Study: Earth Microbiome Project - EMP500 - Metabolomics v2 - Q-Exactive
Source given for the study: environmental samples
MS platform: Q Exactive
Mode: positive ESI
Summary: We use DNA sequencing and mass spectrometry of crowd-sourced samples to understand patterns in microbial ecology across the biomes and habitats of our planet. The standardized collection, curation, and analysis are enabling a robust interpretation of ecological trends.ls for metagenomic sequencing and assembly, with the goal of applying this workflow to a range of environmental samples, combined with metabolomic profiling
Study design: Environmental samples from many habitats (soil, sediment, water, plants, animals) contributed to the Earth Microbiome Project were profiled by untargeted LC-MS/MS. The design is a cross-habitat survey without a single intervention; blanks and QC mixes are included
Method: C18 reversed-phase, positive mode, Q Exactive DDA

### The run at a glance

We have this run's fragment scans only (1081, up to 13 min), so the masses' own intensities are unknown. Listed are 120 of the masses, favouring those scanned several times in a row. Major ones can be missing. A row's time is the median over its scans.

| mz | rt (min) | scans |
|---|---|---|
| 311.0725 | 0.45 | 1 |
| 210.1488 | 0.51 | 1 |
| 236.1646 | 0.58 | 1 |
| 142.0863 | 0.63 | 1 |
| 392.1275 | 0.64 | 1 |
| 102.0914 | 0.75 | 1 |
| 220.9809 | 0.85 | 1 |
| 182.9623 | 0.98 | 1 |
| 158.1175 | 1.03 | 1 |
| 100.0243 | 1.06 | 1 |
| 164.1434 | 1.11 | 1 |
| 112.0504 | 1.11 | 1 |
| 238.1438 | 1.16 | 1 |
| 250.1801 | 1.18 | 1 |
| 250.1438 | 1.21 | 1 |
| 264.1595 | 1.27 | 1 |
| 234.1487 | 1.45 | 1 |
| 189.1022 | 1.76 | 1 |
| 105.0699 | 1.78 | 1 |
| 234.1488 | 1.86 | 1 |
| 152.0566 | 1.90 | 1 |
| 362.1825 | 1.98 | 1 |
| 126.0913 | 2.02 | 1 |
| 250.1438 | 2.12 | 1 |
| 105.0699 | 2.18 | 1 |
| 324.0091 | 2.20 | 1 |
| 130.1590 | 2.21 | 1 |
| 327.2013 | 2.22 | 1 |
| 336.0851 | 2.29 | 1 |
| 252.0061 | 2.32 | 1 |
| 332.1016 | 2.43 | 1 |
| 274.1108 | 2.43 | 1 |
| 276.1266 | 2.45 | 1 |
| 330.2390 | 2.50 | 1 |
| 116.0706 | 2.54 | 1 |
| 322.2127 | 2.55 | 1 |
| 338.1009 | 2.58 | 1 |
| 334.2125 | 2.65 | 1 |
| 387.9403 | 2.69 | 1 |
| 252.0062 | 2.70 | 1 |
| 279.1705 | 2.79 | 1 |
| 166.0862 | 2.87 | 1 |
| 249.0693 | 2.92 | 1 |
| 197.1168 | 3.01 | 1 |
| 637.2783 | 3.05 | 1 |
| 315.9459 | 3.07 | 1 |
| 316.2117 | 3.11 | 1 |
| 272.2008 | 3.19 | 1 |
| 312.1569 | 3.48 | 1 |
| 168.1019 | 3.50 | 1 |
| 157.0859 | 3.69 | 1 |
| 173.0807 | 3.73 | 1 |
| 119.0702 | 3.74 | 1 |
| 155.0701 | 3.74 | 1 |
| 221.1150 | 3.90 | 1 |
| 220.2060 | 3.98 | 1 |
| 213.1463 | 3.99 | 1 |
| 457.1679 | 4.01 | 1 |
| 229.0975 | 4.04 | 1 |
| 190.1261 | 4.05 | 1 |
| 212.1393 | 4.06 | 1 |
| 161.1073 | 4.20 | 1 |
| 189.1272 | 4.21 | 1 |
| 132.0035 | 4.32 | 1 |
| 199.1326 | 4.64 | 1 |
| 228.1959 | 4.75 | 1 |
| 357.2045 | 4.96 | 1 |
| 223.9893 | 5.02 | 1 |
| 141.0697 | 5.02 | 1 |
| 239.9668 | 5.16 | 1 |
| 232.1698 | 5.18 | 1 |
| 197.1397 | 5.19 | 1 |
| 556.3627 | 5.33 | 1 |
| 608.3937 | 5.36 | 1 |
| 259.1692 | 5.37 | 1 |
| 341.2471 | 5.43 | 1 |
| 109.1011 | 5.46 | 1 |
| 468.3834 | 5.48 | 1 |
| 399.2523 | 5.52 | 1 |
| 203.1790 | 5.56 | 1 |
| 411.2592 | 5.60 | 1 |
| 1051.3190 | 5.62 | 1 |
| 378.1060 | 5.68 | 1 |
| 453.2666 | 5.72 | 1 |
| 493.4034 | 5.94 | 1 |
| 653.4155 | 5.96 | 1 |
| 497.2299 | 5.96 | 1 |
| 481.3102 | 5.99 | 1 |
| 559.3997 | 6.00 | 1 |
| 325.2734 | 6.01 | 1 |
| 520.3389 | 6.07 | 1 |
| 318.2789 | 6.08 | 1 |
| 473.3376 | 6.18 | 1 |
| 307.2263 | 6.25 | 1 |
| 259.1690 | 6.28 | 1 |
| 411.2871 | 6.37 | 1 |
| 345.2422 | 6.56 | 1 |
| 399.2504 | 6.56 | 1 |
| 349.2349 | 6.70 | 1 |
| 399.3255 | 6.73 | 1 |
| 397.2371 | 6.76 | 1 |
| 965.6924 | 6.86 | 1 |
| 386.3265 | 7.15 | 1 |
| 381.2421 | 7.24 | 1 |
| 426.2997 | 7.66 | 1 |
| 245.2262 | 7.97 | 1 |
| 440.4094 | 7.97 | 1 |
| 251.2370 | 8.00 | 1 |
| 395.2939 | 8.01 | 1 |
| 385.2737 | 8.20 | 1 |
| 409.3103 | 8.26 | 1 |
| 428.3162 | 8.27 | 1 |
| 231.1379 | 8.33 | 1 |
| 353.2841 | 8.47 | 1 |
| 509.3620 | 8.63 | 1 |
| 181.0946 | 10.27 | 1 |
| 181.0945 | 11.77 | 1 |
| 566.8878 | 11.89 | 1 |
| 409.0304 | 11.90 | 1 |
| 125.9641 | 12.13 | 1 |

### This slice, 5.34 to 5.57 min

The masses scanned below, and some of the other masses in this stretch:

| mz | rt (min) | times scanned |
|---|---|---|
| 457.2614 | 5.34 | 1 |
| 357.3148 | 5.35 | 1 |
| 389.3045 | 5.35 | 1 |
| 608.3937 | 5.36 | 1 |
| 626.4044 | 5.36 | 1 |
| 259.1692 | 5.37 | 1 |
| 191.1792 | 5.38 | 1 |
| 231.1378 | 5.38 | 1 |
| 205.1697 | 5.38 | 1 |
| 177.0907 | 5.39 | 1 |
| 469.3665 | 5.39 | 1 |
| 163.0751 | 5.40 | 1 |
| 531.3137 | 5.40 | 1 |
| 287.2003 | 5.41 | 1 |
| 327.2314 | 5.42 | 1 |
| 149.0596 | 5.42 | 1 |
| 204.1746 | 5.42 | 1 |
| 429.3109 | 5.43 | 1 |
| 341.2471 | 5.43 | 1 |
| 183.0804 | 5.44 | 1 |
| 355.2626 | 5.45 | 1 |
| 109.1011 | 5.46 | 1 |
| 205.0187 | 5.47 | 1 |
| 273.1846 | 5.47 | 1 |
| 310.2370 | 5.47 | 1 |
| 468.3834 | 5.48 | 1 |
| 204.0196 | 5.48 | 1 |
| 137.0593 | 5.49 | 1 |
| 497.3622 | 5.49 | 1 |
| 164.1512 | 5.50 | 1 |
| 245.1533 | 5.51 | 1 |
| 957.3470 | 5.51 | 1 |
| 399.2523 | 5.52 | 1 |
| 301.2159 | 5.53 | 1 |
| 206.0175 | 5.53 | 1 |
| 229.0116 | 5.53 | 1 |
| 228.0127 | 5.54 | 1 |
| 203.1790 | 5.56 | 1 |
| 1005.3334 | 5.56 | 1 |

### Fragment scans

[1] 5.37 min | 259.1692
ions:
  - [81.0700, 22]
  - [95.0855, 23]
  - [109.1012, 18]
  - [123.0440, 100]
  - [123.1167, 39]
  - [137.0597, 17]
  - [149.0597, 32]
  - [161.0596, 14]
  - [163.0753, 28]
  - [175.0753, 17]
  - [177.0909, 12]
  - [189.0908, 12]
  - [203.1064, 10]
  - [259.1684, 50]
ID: Ion formula C17H23O2+; adduct and structure open.
Annotated peaks: 259.1684 C17H23O2+ precursor; 203.1064 C13H15O2+ (loss of C4H8); 189.0908 C12H13O2+ (loss of C5H10); 177.0909 C11H13O2+ (loss of C6H10); 175.0753 C11H11O2+ (loss of C6H12); 163.0753 C10H11O2+ (loss of C7H12); 161.0596 C10H9O2+ (loss of C7H14); 149.0597 C9H9O2+; 137.0597 C8H9O2+; 123.1167 C9H15+; 123.0440 C7H7O2+; 109.1012 C8H13+; 95.0855 C7H11+; 81.0700 C6H9+

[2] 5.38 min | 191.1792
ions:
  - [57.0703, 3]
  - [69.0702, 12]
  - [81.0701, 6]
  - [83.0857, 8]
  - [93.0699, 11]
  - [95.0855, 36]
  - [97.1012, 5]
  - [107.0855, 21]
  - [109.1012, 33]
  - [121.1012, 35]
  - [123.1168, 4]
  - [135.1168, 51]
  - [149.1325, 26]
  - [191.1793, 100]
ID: Ion formula C14H23+; adduct and structure open.
Annotated peaks: 191.1793 C14H23+ precursor; 149.1325 C11H17+ (loss of C3H6); 135.1168 C10H15+ (loss of C4H8); 123.1168 C9H15+ (loss of C5H8); 121.1012 C9H13+ (loss of C5H10); 109.1012 C8H13+ (loss of C6H10); 107.0855 C8H11+ (loss of C6H12); 97.1012 C7H13+ (loss of C7H10); 95.0855 C7H11+ (loss of C7H12); 93.0699 C7H9+ (loss of C7H14); 83.0857 C6H11+; 81.0701 C6H9+; 69.0702 C5H9+; 57.0703 C4H9+

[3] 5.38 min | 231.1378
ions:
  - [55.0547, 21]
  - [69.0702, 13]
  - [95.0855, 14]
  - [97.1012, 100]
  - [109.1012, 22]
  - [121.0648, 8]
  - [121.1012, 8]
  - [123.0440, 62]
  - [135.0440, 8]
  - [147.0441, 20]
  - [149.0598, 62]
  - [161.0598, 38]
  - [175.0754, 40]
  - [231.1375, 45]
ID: Ion formula C15H19O2+; adduct and structure open.
Annotated peaks: 231.1375 C15H19O2+ precursor; 175.0754 C11H11O2+ (loss of C4H8); 161.0598 C10H9O2+ (loss of C5H10); 149.0598 C9H9O2+ (loss of C6H10); 147.0441 C9H7O2+ (loss of C6H12); 135.0440 C8H7O2+ (loss of C7H12); 123.0440 C7H7O2+; 121.1012 C9H13+; 121.0648 C8H9O+; 109.1012 C8H13+; 97.1012 C7H13+; 95.0855 C7H11+; 69.0702 C5H9+; 55.0547 C4H7+

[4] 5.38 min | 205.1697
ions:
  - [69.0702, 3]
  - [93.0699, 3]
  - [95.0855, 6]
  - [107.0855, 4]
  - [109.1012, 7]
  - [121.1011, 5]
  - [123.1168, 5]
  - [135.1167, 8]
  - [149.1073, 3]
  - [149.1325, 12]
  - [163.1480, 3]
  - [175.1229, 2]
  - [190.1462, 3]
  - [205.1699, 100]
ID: Tentative composition C13H21N2+.
Annotated peaks: 205.1699 C13H21N2+ precursor; 190.1462 C12H18N2+•; 175.1229 C11H15N2+ (loss of C2H6); 163.1480 C12H19+ (loss of CH2N2); 149.1325 C11H17+ (loss of C2H4N2); 149.1073 C9H13N2+ (loss of C4H8); 135.1167 C10H15+ (loss of C3H6N2); 123.1168 C9H15+ (loss of C4H6N2); 121.1011 C9H13+ (loss of C4H8N2); 109.1012 C8H13+ (loss of C5H8N2); 107.0855 C8H11+ (loss of C5H10N2); 95.0855 C7H11+; 93.0699 C7H9+; 69.0702 C5H9+

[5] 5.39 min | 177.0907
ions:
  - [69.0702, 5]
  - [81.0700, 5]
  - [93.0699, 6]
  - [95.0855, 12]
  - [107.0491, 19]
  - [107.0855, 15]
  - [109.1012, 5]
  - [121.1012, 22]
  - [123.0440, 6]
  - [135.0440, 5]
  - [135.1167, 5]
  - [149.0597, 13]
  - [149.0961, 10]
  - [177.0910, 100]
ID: Ion formula C11H13O2+; adduct and structure open.
Annotated peaks: 177.0910 C11H13O2+ precursor; 149.0961 C10H13O+ (loss of CO); 149.0597 C9H9O2+ (loss of C2H4); 135.0440 C8H7O2+ (loss of C3H6); 123.0440 C7H7O2+ (loss of C4H6); 121.1012 C9H13+ (loss of C2O2); 107.0855 C8H11+ (loss of C3H2O2); 107.0491 C7H7O+ (loss of C4H6O); 95.0855 C7H11+ (loss of C4H2O2); 93.0699 C7H9+ (loss of C4H4O2); 81.0700 C6H9+ (loss of C5H4O2); 69.0702 C5H9+

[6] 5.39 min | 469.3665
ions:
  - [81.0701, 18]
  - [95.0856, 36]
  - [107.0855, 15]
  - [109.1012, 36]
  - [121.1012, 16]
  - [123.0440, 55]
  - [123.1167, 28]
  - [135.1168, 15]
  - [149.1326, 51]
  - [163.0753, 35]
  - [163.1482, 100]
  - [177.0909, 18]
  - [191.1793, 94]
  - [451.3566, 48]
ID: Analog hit: Allobetulin | CC1(C)CCC23CCC4(C)C(CCC5C6(C)CCC(O)C(C)(C)C6CCC54C)C2C1OC3 | [M+H-H2O]+ | delta +43.9898 | +CO2. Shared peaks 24, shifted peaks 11. Ion formula C31H49O3+. Suggests a carboxyl group added. The formula is firmer than the structure.
Annotated peaks: 451.3566 C31H47O2+ (loss of H2O); 191.1793 C14H23+; 177.0909 C11H13O2+; 163.1482 C12H19+; 163.0753 C10H11O2+; 149.1326 C11H17+; 135.1168 C10H15+; 123.1167 C9H15+; 123.0440 C7H7O2+; 121.1012 C9H13+; 109.1012 C8H13+; 107.0855 C8H11+; 95.0856 C7H11+; 81.0701 C6H9+

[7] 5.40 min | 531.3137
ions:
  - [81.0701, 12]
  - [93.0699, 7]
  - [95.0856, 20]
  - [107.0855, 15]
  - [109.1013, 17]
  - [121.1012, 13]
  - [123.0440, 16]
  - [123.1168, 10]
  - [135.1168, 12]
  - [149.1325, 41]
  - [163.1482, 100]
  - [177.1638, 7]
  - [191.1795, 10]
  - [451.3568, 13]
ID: Tentative composition C31H47O5S+.
Annotated peaks: 451.3568 C31H47O2+ (loss of SO3); 191.1795 C14H23+; 177.1638 C13H21+; 163.1482 C12H19+; 149.1325 C11H17+; 135.1168 C10H15+; 123.1168 C9H15+; 123.0440 C7H7O2+; 121.1012 C9H13+; 109.1013 C8H13+; 107.0855 C8H11+; 95.0856 C7H11+; 93.0699 C7H9+; 81.0701 C6H9+

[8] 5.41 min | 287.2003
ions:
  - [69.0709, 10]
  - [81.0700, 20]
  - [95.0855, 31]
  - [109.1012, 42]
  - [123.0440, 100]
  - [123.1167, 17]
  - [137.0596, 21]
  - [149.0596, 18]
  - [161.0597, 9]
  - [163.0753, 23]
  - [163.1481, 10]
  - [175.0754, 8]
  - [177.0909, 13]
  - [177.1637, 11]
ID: Ion formula C19H27O2+; adduct and structure open.
Annotated peaks: 177.1637 C13H21+; 177.0909 C11H13O2+; 175.0754 C11H11O2+; 163.1481 C12H19+; 163.0753 C10H11O2+; 161.0597 C10H9O2+; 149.0596 C9H9O2+; 137.0596 C8H9O2+; 123.1167 C9H15+; 123.0440 C7H7O2+; 109.1012 C8H13+; 95.0855 C7H11+; 81.0700 C6H9+

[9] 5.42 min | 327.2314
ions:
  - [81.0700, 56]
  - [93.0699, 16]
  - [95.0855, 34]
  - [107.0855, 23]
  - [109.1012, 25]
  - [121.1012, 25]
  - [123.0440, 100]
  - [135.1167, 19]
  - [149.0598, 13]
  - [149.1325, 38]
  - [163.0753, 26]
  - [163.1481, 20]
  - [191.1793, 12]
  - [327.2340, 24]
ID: Ion formula C22H31O2+; adduct and structure open.
Annotated peaks: 327.2340 C22H31O2+ precursor; 191.1793 C14H23+; 163.1481 C12H19+; 163.0753 C10H11O2+; 149.1325 C11H17+; 149.0598 C9H9O2+; 135.1167 C10H15+; 123.0440 C7H7O2+; 121.1012 C9H13+; 109.1012 C8H13+; 107.0855 C8H11+; 95.0855 C7H11+; 93.0699 C7H9+; 81.0700 C6H9+

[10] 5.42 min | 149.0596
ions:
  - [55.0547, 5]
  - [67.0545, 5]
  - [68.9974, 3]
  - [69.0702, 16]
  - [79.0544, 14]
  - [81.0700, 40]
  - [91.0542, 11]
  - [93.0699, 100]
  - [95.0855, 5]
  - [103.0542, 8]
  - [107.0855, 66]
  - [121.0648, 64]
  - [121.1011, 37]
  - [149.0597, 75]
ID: Ion formula C9H9O2+; adduct and structure open.
Annotated peaks: 149.0597 C9H9O2+ precursor; 121.0648 C8H9O+ (loss of CO); 103.0542 C8H7+ (loss of CH2O2); 93.0699 C7H9+ (loss of C2O2); 91.0542 C7H7+ (loss of C2H2O2); 79.0544 C6H7+ (loss of C3H2O2); 67.0545 C5H7+ (loss of C4H2O2)

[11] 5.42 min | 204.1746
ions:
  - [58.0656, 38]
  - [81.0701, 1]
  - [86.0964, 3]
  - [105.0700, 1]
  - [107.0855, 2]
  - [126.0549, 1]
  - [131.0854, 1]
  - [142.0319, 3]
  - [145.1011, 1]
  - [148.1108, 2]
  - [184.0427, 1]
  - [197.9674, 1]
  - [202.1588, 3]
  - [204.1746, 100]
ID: Ion formula C14H22N+; adduct and structure open.
Annotated peaks: 204.1746 C14H22N+ precursor; 107.0855 C8H11+ (loss of C6H11N); 86.0964 C5H12N+; 58.0656 C3H8N+

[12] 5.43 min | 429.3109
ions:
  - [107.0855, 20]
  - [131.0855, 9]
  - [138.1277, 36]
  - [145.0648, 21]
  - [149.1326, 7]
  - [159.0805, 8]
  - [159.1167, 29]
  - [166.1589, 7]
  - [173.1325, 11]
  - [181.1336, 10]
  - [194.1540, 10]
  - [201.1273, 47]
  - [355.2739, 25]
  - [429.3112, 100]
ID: Ion formula C26H41N2O3+; adduct and structure open.
Annotated peaks: 429.3112 C26H41N2O3+ precursor; 355.2739 C23H35N2O+ (loss of C3H6O2); 201.1273 C14H17O+; 194.1540 C12H20NO+; 181.1336 C10H17N2O+; 173.1325 C13H17+; 166.1589 C11H20N+; 159.1167 C12H15+; 159.0805 C11H11O+; 149.1326 C11H17+; 145.0648 C10H9O+; 138.1277 C9H16N+; 131.0855 C10H11+; 107.0855 C8H11+

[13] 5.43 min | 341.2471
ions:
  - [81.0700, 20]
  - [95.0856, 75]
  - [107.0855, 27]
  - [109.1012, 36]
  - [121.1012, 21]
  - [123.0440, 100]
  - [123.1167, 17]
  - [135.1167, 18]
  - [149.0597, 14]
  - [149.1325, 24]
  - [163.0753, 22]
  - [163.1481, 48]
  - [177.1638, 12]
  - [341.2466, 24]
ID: Ion formula C23H33O2+; adduct and structure open.
Annotated peaks: 341.2466 C23H33O2+ precursor; 177.1638 C13H21+; 163.1481 C12H19+; 163.0753 C10H11O2+; 149.1325 C11H17+; 149.0597 C9H9O2+; 135.1167 C10H15+; 123.1167 C9H15+; 123.0440 C7H7O2+; 121.1012 C9H13+; 109.1012 C8H13+; 107.0855 C8H11+; 95.0856 C7H11+; 81.0700 C6H9+

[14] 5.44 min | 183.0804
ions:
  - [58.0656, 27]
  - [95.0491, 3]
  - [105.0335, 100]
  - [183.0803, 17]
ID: Likely formula C13H10O ([M+H]+, ion C13H11O+).
Ranked candidates for C13H10O [M+H]+: Benzophenone, O=C(c1ccccc1)c1ccccc1, p=48%; none of these, p=52%
Annotated peaks: 183.0803 C13H11O+ precursor; 105.0335 C7H5O+ (loss of C6H6)

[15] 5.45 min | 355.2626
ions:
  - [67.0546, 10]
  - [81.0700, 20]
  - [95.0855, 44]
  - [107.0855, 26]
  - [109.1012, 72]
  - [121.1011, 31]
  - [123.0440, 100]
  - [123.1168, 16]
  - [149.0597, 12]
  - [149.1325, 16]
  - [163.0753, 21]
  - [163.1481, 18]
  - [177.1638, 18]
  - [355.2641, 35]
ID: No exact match. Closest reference: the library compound, CC(C)=CCCC(C)=CCCC(C)=CCC=C(C)CCc1cc(O)ccc1O ([M+H]+ 383.2945), shifted by -28.0313 (-C2H4). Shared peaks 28, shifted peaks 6. Likely C24H34O2, observed as [M+H]+. The link is tentative.
Annotated peaks: 355.2641 C24H35O2+ precursor; 177.1638 C13H21+; 163.1481 C12H19+; 163.0753 C10H11O2+; 149.1325 C11H17+; 149.0597 C9H9O2+; 123.1168 C9H15+; 123.0440 C7H7O2+; 121.1011 C9H13+; 109.1012 C8H13+; 107.0855 C8H11+; 95.0855 C7H11+; 81.0700 C6H9+; 67.0546 C5H7+

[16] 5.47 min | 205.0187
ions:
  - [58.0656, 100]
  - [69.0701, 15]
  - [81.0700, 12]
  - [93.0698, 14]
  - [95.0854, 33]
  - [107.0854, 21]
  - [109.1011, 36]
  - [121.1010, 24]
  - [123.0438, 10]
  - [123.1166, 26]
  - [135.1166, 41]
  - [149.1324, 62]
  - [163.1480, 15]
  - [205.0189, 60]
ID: Low-mass fragments fit 69.0701 C5H9+. No confident formula. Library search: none.

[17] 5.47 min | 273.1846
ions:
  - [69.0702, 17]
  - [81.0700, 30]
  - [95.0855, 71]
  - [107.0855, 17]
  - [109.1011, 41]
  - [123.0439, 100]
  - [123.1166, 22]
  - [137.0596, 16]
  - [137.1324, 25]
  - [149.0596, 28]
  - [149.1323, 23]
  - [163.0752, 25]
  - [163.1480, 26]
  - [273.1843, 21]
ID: Ion formula C18H25O2+; adduct and structure open.
Annotated peaks: 273.1843 C18H25O2+ precursor; 163.1480 C12H19+; 163.0752 C10H11O2+; 149.1323 C11H17+; 149.0596 C9H9O2+; 137.1324 C10H17+; 137.0596 C8H9O2+; 123.1166 C9H15+; 123.0439 C7H7O2+; 109.1011 C8H13+; 107.0855 C8H11+; 95.0855 C7H11+; 81.0700 C6H9+; 69.0702 C5H9+

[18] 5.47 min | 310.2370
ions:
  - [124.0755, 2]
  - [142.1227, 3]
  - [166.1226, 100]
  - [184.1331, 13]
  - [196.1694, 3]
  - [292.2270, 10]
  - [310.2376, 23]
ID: Ion formula C18H32NO3+; adduct and structure open.
Annotated peaks: 310.2376 C18H32NO3+ precursor; 292.2270 C18H30NO2+ (loss of H2O); 184.1331 C10H18NO2+; 166.1226 C10H16NO+

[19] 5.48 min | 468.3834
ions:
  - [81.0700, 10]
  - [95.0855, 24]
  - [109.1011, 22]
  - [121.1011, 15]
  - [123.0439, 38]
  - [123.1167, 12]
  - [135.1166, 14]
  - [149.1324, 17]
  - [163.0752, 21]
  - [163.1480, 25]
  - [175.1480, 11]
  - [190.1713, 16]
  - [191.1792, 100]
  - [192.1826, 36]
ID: Low-mass fragments fit 163.1480 C12H19+, 149.1324 C11H17+, 135.1166 C10H15+, 123.1167 C9H15+, 123.0439 C7H7O2+, 121.1011 C9H13+, 109.1011 C8H13+, 95.0855 C7H11+, 81.0700 C6H9+. No confident formula. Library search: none.

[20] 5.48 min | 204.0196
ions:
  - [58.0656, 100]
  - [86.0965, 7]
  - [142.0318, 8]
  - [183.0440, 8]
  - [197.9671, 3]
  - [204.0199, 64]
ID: No confident formula. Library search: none.

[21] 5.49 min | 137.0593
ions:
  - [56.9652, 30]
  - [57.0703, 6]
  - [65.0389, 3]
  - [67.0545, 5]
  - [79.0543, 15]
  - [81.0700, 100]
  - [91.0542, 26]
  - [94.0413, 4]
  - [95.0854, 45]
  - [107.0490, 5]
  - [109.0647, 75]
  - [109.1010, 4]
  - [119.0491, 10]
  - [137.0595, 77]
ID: Ion formula C8H9O2+; adduct and structure open.
Annotated peaks: 137.0595 C8H9O2+ precursor; 119.0491 C8H7O+ (loss of H2O); 109.0647 C7H9O+ (loss of CO); 107.0490 C7H7O+ (loss of CH2O); 91.0542 C7H7+ (loss of CH2O2); 81.0700 C6H9+ (loss of C2O2); 79.0543 C6H7+ (loss of C2H2O2); 67.0545 C5H7+ (loss of C3H2O2)

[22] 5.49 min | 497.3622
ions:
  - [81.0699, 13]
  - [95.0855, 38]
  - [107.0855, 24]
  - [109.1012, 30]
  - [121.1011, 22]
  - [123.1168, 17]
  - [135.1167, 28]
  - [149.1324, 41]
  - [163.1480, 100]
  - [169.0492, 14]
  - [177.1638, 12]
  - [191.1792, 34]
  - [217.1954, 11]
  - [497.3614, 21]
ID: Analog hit: Katonic acid methyl ester | COC(=O)C1(C)CCC2(C)CCC3(C)C(=CCC4C5(C)CCC(O)C(C)(C)C5CCC43C)C2C1 | [M+H-H2O]+ | delta +43.9898 | +CO2. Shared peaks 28, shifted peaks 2. That gives C32H49O4+. The link is tentative.
Annotated peaks: 497.3614 C32H49O4+ precursor; 217.1954 C16H25+; 191.1792 C14H23+; 177.1638 C13H21+; 163.1480 C12H19+; 149.1324 C11H17+; 135.1167 C10H15+; 123.1168 C9H15+; 121.1011 C9H13+; 109.1012 C8H13+; 107.0855 C8H11+; 95.0855 C7H11+; 81.0699 C6H9+

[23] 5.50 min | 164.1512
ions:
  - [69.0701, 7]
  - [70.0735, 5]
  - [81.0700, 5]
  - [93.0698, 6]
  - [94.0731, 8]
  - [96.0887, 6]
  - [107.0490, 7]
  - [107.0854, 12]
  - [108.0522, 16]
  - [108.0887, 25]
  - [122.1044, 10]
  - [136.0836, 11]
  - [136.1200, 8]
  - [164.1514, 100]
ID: Ion formula C12H19+; adduct and structure open. The selected precursor is its M+1 isotope peak.

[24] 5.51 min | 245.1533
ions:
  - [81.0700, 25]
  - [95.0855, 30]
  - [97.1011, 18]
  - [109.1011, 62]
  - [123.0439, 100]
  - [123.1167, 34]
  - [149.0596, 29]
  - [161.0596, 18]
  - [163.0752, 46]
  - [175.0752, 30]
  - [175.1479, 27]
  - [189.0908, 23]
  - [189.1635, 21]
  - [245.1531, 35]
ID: Ion formula C16H21O2+; adduct and structure open.
Annotated peaks: 245.1531 C16H21O2+ precursor; 189.1635 C14H21+ (loss of C2O2); 189.0908 C12H13O2+ (loss of C4H8); 175.1479 C13H19+ (loss of C3H2O2); 175.0752 C11H11O2+ (loss of C5H10); 163.0752 C10H11O2+ (loss of C6H10); 161.0596 C10H9O2+ (loss of C6H12); 149.0596 C9H9O2+ (loss of C7H12); 123.1167 C9H15+; 123.0439 C7H7O2+; 109.1011 C8H13+; 97.1011 C7H13+; 95.0855 C7H11+; 81.0700 C6H9+

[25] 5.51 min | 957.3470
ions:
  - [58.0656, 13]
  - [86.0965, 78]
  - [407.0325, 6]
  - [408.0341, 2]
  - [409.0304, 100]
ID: Low-mass fragments fit 86.0965 C5H12N+, 58.0656 C3H8N+. No confident formula. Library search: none.

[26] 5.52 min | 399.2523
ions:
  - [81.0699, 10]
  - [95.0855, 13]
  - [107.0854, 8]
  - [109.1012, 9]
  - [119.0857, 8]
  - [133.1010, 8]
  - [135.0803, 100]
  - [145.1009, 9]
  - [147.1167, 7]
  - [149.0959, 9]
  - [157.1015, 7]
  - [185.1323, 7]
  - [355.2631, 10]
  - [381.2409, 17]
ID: Tentatively CC(=CCCc1ccoc1)CCC=C(C)CCCC(C)=Cc1oc(O)c(C)c1O or a related isomer (C25H34O4, [M+H]+).
Ranked candidates for C25H34O4 [M+H]+: CC(=CCCc1ccoc1)CCC=C(C)CCCC(C)=Cc1oc(O)c(C)c1O, p=48%; none of these, p=52%
Annotated peaks: 381.2409 C25H33O3+ (loss of H2O); 355.2631 C24H35O2+ (loss of CO2); 185.1323 C14H17+; 157.1015 C12H13+; 149.0959 C10H13O+; 147.1167 C11H15+; 145.1009 C11H13+; 135.0803 C9H11O+; 133.1010 C10H13+; 119.0857 C9H11+; 109.1012 C8H13+; 107.0854 C8H11+; 95.0855 C7H11+; 81.0699 C6H9+

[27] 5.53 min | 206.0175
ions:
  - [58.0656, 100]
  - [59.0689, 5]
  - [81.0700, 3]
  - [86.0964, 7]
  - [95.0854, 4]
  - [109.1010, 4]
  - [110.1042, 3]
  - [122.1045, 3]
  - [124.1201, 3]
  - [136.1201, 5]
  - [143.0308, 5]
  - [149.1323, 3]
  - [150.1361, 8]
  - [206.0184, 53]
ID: No confident formula. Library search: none.

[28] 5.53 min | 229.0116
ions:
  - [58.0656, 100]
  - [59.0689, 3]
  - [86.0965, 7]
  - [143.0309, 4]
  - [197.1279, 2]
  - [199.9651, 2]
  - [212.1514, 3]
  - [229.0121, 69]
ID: No confident formula. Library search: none.

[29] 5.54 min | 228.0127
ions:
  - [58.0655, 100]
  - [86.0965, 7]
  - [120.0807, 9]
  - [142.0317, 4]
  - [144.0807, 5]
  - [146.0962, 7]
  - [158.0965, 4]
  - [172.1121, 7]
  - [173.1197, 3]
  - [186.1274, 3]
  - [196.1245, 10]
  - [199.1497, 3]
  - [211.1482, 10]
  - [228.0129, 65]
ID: No confident formula. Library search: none.

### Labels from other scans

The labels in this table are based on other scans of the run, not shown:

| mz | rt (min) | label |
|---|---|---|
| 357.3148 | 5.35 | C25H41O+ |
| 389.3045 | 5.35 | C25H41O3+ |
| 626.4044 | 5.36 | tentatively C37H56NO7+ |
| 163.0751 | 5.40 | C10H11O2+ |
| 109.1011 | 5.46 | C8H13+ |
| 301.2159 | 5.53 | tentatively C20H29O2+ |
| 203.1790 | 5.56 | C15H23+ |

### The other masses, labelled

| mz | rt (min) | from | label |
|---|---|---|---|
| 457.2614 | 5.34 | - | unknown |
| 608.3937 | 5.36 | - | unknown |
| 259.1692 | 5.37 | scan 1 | C17H23O2+ |
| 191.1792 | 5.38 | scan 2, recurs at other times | C14H23+ (perhaps background, or a peak's tail) |
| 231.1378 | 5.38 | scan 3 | C15H19O2+ |
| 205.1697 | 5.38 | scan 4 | tentatively C13H21N2+ |
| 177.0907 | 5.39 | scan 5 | C11H13O2+ |
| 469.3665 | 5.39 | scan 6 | C31H49O3+ |
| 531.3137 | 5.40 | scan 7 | tentatively C31H47O5S+ |
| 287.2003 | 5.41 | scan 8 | C19H27O2+ |
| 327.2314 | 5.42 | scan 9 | C22H31O2+ |
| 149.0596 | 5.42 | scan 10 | C9H9O2+ |
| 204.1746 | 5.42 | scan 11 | C14H22N+ |
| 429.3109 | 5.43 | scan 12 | C26H41N2O3+ |
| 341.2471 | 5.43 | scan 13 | C23H33O2+ |
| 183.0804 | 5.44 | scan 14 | probably C13H10O [M+H]+ |
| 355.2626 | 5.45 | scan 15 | probably C24H34O2 [M+H]+ |
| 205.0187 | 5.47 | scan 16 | unknown |
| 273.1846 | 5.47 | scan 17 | C18H25O2+ |
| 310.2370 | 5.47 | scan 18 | C18H32NO3+ |
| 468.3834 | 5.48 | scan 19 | unknown |
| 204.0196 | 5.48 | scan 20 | unknown |
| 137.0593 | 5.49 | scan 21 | C8H9O2+ |
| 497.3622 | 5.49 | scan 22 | C32H49O4+ |
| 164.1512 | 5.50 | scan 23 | perhaps an isotope peak of C12H19+ |
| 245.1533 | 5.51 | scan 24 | C16H21O2+ |
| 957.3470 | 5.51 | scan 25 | unknown |
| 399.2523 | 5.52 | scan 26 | tentatively CC(=CCCc1ccoc1)CCC=C(C)CCCC(C)=Cc1oc(O)c(C)c1O or an isomer, C25H34O4 [M+H]+ |
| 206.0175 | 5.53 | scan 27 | unknown |
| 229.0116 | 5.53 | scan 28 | unknown |
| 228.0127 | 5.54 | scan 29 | unknown |
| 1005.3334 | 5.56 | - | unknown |